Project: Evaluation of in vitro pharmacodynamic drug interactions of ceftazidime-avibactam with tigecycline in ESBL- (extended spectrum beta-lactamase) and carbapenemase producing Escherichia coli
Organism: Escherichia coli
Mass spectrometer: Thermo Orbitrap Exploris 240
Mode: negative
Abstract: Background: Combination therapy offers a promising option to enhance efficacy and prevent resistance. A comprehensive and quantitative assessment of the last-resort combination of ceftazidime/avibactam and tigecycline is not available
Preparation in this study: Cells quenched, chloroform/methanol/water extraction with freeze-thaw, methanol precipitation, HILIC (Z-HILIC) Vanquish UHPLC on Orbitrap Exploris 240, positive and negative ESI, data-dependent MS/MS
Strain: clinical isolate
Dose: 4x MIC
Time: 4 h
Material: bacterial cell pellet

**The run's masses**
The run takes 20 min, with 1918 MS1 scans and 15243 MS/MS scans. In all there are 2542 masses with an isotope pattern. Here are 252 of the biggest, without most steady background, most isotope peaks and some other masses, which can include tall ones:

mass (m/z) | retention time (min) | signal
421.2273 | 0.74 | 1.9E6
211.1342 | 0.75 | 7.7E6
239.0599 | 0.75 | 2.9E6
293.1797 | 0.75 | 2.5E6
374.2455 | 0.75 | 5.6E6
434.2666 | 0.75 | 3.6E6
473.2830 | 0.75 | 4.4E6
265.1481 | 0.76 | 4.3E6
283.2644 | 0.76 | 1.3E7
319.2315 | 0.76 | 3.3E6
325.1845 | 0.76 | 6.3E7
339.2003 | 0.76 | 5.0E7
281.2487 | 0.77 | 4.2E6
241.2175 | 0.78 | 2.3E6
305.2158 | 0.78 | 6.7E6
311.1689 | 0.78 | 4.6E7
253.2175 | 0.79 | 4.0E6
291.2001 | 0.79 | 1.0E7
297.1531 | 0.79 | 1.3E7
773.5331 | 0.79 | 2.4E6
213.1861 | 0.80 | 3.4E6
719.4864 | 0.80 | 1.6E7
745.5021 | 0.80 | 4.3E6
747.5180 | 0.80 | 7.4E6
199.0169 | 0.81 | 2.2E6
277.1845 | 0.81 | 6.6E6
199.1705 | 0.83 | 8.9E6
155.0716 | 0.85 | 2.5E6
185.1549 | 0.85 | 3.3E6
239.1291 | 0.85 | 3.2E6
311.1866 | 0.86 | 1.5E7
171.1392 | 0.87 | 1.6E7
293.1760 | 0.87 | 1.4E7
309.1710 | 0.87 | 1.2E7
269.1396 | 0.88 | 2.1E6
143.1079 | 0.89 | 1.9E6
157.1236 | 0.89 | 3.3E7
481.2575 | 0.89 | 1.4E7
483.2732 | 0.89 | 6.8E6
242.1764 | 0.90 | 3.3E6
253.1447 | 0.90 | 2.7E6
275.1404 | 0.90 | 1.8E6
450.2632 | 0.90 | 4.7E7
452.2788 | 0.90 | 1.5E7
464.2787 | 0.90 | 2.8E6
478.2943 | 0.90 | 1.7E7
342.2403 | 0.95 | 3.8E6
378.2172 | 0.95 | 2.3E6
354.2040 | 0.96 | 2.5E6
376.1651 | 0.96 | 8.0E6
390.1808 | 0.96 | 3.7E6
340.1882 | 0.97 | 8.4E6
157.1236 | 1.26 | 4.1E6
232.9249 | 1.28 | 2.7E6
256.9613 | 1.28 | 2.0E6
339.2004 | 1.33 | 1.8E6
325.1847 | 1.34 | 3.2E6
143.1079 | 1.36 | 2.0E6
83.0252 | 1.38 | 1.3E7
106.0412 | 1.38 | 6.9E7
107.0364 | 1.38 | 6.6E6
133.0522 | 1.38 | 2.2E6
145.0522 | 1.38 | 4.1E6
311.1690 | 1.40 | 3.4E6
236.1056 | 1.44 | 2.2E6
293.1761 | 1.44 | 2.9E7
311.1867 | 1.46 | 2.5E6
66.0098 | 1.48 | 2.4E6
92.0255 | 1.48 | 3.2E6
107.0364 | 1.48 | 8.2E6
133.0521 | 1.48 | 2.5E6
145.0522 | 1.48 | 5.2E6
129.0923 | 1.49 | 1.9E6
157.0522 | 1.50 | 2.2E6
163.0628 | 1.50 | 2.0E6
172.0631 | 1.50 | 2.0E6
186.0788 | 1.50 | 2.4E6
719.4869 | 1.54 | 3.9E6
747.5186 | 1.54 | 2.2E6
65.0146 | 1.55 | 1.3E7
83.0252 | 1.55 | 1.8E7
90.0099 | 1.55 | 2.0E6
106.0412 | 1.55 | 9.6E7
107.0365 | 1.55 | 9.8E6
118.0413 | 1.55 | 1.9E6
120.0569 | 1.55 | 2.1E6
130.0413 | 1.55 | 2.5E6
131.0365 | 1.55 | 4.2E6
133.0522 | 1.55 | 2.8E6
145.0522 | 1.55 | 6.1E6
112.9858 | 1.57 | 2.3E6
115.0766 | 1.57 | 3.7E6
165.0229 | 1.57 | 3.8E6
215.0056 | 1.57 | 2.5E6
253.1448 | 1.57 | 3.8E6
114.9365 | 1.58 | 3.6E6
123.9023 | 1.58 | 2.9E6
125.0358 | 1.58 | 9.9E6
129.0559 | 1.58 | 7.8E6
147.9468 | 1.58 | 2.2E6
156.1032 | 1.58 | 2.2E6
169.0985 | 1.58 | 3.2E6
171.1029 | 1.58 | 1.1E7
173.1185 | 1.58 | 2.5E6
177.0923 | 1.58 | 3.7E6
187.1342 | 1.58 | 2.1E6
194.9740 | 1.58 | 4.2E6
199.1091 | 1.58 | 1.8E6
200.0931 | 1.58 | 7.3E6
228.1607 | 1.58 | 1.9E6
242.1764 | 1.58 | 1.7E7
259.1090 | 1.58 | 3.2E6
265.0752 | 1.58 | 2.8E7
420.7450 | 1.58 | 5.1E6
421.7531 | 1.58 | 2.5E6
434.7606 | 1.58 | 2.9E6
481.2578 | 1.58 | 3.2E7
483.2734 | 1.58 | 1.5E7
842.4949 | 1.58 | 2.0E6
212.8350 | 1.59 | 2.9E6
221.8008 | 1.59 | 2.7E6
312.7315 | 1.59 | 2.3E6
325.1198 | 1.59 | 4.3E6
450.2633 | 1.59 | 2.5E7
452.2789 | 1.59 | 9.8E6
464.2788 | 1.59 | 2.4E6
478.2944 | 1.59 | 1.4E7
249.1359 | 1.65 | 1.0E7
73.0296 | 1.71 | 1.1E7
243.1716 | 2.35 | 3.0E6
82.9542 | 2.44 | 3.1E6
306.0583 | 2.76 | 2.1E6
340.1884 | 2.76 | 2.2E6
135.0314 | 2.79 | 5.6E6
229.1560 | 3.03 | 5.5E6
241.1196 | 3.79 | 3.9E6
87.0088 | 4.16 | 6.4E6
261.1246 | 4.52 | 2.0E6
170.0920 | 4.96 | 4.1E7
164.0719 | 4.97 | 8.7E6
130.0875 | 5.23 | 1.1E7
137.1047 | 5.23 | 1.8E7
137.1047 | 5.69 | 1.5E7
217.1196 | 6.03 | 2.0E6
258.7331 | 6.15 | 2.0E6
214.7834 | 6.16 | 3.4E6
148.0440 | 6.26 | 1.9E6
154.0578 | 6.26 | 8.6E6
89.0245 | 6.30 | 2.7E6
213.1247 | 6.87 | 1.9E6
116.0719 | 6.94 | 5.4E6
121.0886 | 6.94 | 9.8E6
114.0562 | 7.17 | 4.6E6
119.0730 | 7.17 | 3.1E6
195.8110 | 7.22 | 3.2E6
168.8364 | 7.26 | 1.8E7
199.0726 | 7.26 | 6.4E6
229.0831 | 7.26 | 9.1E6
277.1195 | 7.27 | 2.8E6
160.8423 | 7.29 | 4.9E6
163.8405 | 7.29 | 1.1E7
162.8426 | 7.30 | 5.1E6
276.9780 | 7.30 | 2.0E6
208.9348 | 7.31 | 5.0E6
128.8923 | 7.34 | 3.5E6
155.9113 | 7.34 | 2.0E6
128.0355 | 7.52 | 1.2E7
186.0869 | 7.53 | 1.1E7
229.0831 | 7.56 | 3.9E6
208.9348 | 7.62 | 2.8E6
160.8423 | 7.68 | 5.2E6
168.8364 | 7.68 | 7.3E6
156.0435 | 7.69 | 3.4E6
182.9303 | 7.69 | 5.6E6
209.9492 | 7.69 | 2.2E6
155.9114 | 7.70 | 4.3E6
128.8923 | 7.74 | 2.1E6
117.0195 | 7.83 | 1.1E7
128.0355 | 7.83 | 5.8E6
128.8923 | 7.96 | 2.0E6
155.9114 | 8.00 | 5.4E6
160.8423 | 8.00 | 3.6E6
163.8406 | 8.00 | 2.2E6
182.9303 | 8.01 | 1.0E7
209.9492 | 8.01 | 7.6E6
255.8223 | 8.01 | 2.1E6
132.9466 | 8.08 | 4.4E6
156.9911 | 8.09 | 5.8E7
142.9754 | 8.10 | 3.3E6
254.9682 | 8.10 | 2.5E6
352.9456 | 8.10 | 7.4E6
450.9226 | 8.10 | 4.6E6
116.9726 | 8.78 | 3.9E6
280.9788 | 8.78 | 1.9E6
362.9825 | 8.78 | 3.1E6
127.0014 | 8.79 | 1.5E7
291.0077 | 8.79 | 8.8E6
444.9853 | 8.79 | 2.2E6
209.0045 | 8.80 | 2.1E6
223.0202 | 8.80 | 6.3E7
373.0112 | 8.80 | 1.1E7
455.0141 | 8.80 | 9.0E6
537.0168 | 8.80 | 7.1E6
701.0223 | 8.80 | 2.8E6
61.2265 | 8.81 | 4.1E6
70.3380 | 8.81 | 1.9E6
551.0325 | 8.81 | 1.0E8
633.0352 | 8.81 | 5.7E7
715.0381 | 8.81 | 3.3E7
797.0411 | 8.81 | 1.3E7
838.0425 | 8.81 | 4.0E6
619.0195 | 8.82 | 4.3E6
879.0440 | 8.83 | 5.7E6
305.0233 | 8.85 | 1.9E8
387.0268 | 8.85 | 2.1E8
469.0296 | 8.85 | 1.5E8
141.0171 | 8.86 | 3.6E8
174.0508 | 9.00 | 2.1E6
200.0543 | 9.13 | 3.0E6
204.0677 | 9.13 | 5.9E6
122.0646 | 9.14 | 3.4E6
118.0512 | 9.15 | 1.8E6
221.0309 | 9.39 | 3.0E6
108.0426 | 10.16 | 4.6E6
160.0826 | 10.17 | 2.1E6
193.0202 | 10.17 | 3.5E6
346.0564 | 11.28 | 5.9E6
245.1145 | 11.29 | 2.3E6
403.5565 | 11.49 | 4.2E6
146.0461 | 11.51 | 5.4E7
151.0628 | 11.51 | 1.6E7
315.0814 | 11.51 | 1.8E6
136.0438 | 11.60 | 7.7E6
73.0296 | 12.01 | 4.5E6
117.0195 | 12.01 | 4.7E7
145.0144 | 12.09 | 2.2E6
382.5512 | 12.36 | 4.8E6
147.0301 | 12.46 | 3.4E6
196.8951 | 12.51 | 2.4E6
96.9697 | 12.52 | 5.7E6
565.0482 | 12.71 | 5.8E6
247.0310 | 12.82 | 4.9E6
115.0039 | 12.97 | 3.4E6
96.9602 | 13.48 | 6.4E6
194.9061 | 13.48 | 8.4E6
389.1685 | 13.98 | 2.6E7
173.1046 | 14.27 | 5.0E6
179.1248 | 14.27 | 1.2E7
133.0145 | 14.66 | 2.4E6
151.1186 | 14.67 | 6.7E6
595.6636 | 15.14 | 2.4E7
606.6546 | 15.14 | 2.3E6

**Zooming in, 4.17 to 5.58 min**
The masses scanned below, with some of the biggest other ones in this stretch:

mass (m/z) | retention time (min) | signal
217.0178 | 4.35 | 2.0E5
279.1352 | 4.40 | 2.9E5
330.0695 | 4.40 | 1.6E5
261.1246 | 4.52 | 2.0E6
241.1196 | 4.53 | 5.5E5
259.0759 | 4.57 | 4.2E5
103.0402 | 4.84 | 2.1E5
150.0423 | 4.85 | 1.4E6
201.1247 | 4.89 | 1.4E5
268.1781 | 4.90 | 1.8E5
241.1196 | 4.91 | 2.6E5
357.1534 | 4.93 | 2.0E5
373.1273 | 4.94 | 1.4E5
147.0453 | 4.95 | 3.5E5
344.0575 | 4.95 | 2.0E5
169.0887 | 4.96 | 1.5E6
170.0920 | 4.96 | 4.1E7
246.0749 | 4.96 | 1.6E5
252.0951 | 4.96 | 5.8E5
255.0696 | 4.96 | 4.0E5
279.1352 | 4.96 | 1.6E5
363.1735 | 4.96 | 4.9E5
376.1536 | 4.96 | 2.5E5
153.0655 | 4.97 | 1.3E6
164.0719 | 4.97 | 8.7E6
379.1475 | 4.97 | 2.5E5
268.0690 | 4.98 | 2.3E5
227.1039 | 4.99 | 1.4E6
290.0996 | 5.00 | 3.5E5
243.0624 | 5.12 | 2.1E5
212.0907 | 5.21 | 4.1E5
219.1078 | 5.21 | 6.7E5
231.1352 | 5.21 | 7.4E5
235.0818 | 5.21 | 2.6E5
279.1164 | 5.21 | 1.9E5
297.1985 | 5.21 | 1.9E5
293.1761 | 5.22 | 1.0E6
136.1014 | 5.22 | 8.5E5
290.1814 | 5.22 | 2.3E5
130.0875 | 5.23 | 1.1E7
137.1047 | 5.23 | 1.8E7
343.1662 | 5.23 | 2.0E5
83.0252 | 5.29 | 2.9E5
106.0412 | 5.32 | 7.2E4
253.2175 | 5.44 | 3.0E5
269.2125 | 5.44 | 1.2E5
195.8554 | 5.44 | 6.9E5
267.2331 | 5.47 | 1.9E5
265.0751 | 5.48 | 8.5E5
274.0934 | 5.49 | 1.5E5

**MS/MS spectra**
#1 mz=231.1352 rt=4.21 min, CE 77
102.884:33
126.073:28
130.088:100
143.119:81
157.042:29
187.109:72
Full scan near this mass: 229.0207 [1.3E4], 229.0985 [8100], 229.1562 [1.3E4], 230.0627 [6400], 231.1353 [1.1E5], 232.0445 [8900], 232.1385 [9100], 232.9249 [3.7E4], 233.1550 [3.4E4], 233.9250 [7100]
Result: Likely formula C10H20N2O4 ([M-H]-, ion C10H19N2O4-). (p = 0.95). Likely class: Carboxylic acids and derivatives.
Annotated peaks: 187.109 C8H15N2O3-; 143.119 C7H15N2O-; 130.088 C6H12NO2-

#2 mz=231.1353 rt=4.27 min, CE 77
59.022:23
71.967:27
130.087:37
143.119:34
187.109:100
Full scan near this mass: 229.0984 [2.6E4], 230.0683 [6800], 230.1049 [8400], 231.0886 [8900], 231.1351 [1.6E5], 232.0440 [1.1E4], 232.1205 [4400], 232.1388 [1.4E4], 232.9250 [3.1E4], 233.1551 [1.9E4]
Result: [M-H]- of C10H20N2O4; a weak lead is Thr-Ile, CCC(C)C(NC(=O)C(N)C(C)O)C(=O)O or something close to it. (p = 0.67). Likely class: Carboxylic acids and derivatives.
Annotated peaks: 187.109 C8H15N2O3-; 143.119 C7H15N2O-; 130.087 C6H12NO2-

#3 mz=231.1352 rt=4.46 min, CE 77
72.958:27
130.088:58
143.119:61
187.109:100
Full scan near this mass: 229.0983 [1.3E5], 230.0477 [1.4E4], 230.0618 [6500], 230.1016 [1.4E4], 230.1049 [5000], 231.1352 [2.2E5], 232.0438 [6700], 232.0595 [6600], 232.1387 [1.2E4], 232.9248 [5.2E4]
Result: Likely formula C10H20N2O4 ([M-H]-, ion C10H19N2O4-). (p = 0.98).
Annotated peaks: 187.109 C8H15N2O3-; 143.119 C7H15N2O-; 130.088 C6H12NO2-

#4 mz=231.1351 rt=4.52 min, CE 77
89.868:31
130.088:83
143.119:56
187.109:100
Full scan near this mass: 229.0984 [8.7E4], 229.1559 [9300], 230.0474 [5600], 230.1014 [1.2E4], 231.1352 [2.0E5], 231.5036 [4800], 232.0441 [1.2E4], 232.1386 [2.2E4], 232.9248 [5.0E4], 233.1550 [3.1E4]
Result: Likely formula C10H20N2O4 ([M-H]-, ion C10H19N2O4-). (p = 0.99). Likely class: Carboxylic acids and derivatives.
Annotated peaks: 187.109 C8H15N2O3-; 143.119 C7H15N2O-; 130.088 C6H12NO2-

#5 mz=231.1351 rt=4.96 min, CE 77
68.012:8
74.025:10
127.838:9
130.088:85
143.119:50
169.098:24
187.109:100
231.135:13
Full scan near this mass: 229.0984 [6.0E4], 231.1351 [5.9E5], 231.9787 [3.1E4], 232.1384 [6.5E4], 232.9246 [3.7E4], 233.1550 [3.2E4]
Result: Likely formula C10H20N2O4 ([M-H]-, ion C10H19N2O4-). (p = 0.98). Likely class: Carboxylic acids and derivatives.
Annotated peaks: 231.135 C10H19N2O4- (precursor); 187.109 C8H15N2O3-; 169.098 C8H13N2O2-; 143.119 C7H15N2O-; 130.088 C6H12NO2-; 74.025 C2H4NO2-

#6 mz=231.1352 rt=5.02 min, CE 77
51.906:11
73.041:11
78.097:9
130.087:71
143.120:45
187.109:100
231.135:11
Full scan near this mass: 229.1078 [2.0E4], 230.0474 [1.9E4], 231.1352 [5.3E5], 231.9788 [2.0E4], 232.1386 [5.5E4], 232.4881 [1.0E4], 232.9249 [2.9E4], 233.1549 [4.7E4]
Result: Likely formula C10H20N2O4 ([M-H]-, ion C10H19N2O4-). (p = 1.00). Likely class: Carboxylic acids and derivatives.
Annotated peaks: 231.135 C10H19N2O4- (precursor); 187.109 C8H15N2O3-; 143.120 C7H15N2O-; 130.087 C6H12NO2-; 73.041 C2H5N2O-

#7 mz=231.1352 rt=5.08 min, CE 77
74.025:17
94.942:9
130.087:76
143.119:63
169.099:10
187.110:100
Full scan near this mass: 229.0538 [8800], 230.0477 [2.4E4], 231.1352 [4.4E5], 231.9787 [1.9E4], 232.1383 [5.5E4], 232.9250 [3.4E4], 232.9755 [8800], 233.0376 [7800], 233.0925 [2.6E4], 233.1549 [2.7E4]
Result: Likely formula C10H20N2O4 ([M-H]-, ion C10H19N2O4-). (p = 0.98). Likely class: Carboxylic acids and derivatives.
Annotated peaks: 187.110 C8H15N2O3-; 169.099 C8H13N2O2-; 143.119 C7H15N2O-; 130.087 C6H12NO2-; 74.025 C2H4NO2-

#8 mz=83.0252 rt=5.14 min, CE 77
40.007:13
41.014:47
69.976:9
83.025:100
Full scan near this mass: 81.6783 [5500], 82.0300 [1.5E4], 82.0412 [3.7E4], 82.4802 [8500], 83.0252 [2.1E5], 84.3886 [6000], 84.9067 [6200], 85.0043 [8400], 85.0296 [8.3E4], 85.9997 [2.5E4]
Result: Ion formula C3H3N2O-; adduct and structure open. (p = 1.00).
Structure candidates for C3H4N2O [M-H]-, most likely first: 1,3-Dihydroimidazol-2-one, O=c1[nH]cc[nH]1 (0.28); Cyanoacetamide, N#CCC(N)=O (0.06); 4H-1,3-oxazol-5-imine, N=C1CN=CO1 (0.05); other (0.61)

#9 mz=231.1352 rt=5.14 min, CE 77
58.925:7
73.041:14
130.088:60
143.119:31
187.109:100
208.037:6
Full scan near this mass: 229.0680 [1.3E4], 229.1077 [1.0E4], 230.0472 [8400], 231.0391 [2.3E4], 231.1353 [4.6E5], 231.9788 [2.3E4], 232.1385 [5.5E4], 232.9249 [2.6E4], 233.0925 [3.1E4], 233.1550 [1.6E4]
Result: Likely formula C10H20N2O4 ([M-H]-, ion C10H19N2O4-). (p = 1.00). Likely class: Carboxylic acids and derivatives.
Annotated peaks: 187.109 C8H15N2O3-; 143.119 C7H15N2O-; 130.088 C6H12NO2-; 73.041 C2H5N2O-

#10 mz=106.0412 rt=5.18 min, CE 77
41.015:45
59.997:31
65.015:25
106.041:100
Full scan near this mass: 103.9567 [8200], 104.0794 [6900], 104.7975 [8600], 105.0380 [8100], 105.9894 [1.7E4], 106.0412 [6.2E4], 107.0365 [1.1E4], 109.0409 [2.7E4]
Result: Likely formula C5H5N3 ([M-H]-, ion C5H4N3-). (p = 0.94).
Annotated peaks: 106.041 C5H4N3- (precursor); 65.015 C3HN2-

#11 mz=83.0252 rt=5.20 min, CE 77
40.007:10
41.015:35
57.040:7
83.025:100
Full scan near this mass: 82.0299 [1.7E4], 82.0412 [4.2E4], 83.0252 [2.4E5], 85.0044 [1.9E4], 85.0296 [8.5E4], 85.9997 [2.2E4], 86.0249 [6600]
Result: Ion formula C3H3N2O-; adduct and structure open. (p = 1.00).
Structure candidates for C3H4N2O [M-H]-, most likely first: 1,3-Dihydroimidazol-2-one, O=c1[nH]cc[nH]1 (0.28); Cyanoacetamide, N#CCC(N)=O (0.06); 4H-1,3-oxazol-5-imine, N=C1CN=CO1 (0.05); other (0.61)

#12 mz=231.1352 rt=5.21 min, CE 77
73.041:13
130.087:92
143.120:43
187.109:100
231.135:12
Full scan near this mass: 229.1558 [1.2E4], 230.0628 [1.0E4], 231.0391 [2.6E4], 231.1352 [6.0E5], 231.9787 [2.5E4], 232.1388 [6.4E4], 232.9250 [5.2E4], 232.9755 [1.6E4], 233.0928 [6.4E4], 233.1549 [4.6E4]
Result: Likely formula C10H20N2O4 ([M-H]-, ion C10H19N2O4-). (p = 1.00). Likely class: Carboxylic acids and derivatives.
Annotated peaks: 231.135 C10H19N2O4- (precursor); 187.109 C8H15N2O3-; 143.120 C7H15N2O-; 130.087 C6H12NO2-; 73.041 C2H5N2O-

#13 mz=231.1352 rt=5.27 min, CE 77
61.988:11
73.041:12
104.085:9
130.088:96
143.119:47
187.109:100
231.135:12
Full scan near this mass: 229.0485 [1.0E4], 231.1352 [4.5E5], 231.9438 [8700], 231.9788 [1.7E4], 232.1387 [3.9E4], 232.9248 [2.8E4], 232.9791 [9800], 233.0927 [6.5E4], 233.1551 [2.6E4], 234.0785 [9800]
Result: Ion formula C10H19N2O4-; adduct and structure open. (p = 1.00). Likely class: Carboxylic acids and derivatives.
Annotated peaks: 231.135 C10H19N2O4- (precursor); 187.109 C8H15N2O3-; 143.119 C7H15N2O-; 130.088 C6H12NO2-; 73.041 C2H5N2O-

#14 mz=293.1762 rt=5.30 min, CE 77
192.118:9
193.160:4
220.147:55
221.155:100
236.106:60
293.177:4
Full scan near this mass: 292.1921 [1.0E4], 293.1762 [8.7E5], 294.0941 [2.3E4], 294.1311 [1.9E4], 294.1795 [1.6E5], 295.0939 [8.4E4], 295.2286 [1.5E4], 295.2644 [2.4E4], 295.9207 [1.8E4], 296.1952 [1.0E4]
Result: Level 4: C17H25O4-.
Annotated peaks: 293.177 C17H25O4- (precursor); 236.106 C13H16O4-•; 221.155 C14H21O2-; 220.147 C14H20O2-•

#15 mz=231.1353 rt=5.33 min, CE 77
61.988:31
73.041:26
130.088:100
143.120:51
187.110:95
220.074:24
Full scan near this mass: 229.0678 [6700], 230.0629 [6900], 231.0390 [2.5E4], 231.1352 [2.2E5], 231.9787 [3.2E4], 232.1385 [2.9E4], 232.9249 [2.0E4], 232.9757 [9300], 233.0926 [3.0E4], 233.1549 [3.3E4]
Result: Ion formula C10H19N2O4-; adduct and structure open. (p = 1.00). Likely class: Carboxylic acids and derivatives.
Annotated peaks: 187.110 C8H15N2O3-; 143.120 C7H15N2O-; 130.088 C6H12NO2-; 73.041 C2H5N2O-

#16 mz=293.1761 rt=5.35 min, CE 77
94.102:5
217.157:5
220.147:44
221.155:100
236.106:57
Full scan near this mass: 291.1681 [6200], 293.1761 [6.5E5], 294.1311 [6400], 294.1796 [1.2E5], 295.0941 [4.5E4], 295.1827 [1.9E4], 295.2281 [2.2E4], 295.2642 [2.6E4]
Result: Likely formula C17H26O4 ([M-H]-, ion C17H25O4-). (p = 0.96).
Structure candidates for C17H26O4 [M-H]-, most likely first: CC(C)(C)C1=CC(O)(CCC(=O)O)C=C(C(C)(C)C)C1=O (0.11); (3,5-ditert-butyl-4-hydroxyphenyl) 3-hydroxypropanoate, CC(C)(C)c1cc(OC(=O)CCO)cc(C(C)(C)C)c1O (0.08); other (0.81)
Annotated peaks: 236.106 C13H16O4-•; 221.155 C14H21O2-; 220.147 C14H20O2-•

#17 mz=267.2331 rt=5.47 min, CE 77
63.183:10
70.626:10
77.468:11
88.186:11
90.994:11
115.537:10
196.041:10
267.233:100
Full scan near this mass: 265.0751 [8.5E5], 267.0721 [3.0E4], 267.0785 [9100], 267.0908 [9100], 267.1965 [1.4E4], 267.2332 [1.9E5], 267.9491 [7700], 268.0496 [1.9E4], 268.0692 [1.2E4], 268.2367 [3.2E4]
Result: Ion formula probably C17H31O2-. This scan alone may not settle the call.

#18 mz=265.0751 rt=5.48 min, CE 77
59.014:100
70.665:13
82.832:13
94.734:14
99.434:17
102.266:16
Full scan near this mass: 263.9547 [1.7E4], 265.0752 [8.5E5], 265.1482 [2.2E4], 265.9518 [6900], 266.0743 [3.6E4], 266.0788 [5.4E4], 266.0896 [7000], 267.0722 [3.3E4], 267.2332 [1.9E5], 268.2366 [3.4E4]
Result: Likely formula C10H18O6S ([M-H]-, ion C10H17O6S-). This scan alone may not settle the call. (p = 0.74).
Annotated peaks: 59.014 C2H3O2-

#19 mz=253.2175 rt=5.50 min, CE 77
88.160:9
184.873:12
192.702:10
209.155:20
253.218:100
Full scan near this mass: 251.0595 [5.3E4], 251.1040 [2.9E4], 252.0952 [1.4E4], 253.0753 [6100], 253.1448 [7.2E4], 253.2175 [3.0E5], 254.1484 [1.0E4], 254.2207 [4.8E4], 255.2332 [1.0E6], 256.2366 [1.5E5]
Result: Ion formula C16H29O2-; adduct and structure open. This scan alone may not settle the call.

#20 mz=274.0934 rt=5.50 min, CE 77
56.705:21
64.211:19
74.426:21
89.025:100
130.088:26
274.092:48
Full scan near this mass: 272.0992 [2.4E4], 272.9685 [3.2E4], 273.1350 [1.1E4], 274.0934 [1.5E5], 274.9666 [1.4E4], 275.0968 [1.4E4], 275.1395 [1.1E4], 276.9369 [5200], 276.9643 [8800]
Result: Likely formula C11H17NO7 ([M-H]-, ion C11H16NO7-). (p = 0.79).
Structure candidates for C11H17NO7 [M-H]-, most likely first: CC(O)=NC1C2OCC(O2)C(O)C1OC(C)C(=O)O (0.22); other (0.78)
Annotated peaks: 274.092 C11H16NO7- (precursor); 130.088 C6H12NO2-; 89.025 C3H5O3-

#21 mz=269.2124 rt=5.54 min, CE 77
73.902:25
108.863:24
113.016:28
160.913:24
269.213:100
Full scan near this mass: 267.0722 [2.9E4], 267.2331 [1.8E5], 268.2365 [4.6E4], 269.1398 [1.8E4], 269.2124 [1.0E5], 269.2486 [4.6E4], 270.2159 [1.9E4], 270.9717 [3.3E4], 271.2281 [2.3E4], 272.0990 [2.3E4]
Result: Ion formula probably C16H29O3-. This scan alone may not settle the call.

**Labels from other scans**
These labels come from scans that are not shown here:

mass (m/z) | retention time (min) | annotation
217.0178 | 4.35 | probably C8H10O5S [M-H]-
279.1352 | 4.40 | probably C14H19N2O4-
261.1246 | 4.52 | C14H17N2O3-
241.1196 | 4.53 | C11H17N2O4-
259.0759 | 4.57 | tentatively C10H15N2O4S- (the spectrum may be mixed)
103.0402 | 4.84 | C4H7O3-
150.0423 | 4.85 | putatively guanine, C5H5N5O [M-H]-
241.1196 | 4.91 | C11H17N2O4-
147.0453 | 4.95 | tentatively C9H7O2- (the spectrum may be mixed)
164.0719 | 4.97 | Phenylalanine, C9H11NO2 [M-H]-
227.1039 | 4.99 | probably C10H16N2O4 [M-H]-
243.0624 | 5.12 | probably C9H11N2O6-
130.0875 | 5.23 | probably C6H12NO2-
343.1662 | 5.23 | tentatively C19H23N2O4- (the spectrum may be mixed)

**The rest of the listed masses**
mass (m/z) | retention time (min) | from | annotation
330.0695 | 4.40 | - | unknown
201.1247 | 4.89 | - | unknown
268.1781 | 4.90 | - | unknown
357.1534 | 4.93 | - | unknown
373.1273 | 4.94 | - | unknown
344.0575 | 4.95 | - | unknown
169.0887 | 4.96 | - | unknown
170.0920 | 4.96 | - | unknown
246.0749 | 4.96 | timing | probably [M-H+CH3COONa]- of the molecule that gives 164.0719 (Phenylalanine)
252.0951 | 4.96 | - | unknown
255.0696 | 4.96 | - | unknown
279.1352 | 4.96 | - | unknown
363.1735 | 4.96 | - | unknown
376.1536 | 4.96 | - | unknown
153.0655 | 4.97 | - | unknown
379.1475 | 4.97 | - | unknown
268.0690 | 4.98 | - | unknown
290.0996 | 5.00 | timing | probably [M+NO3]- of the molecule that gives 227.1039 (C10H16N2O4)
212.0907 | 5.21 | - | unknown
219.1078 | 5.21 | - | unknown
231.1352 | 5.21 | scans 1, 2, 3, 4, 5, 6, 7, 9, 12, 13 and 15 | tentatively Thr-Ile or an isomer, C10H20N2O4 [M-H]-
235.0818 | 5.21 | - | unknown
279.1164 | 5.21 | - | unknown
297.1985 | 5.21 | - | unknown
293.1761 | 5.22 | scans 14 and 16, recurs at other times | probably C17H26O4 [M-H]- (perhaps background, or a peak's tail)
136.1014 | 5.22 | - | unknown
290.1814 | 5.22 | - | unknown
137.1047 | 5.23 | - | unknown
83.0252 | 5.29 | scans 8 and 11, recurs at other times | C3H3N2O- (perhaps background, or a peak's tail)
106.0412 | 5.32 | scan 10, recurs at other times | probably C5H5N3 [M-H]- (perhaps background, or a peak's tail)
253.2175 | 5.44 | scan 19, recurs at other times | probably C16H29O2- (perhaps background, or a peak's tail)
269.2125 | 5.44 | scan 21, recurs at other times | tentatively C16H29O3- (perhaps background, or a peak's tail)
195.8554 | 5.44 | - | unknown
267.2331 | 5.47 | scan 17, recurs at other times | tentatively C17H31O2- (perhaps background, or a peak's tail)
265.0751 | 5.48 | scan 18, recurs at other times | probably C10H18O6S [M-H]- (perhaps background, or a peak's tail)
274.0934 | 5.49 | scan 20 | probably C11H17NO7 [M-H]-

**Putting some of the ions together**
- At 4.97 min, 2 masses probably come from one molecule, Phenylalanine (C9H11NO2): 164.0719 [M-H]- and 246.0749 [M-H+CH3COONa]-.
- At 4.99 min, 2 masses probably come from one molecule, C10H16N2O4: 227.1039 [M-H]- and 290.0996 [M+NO3]-.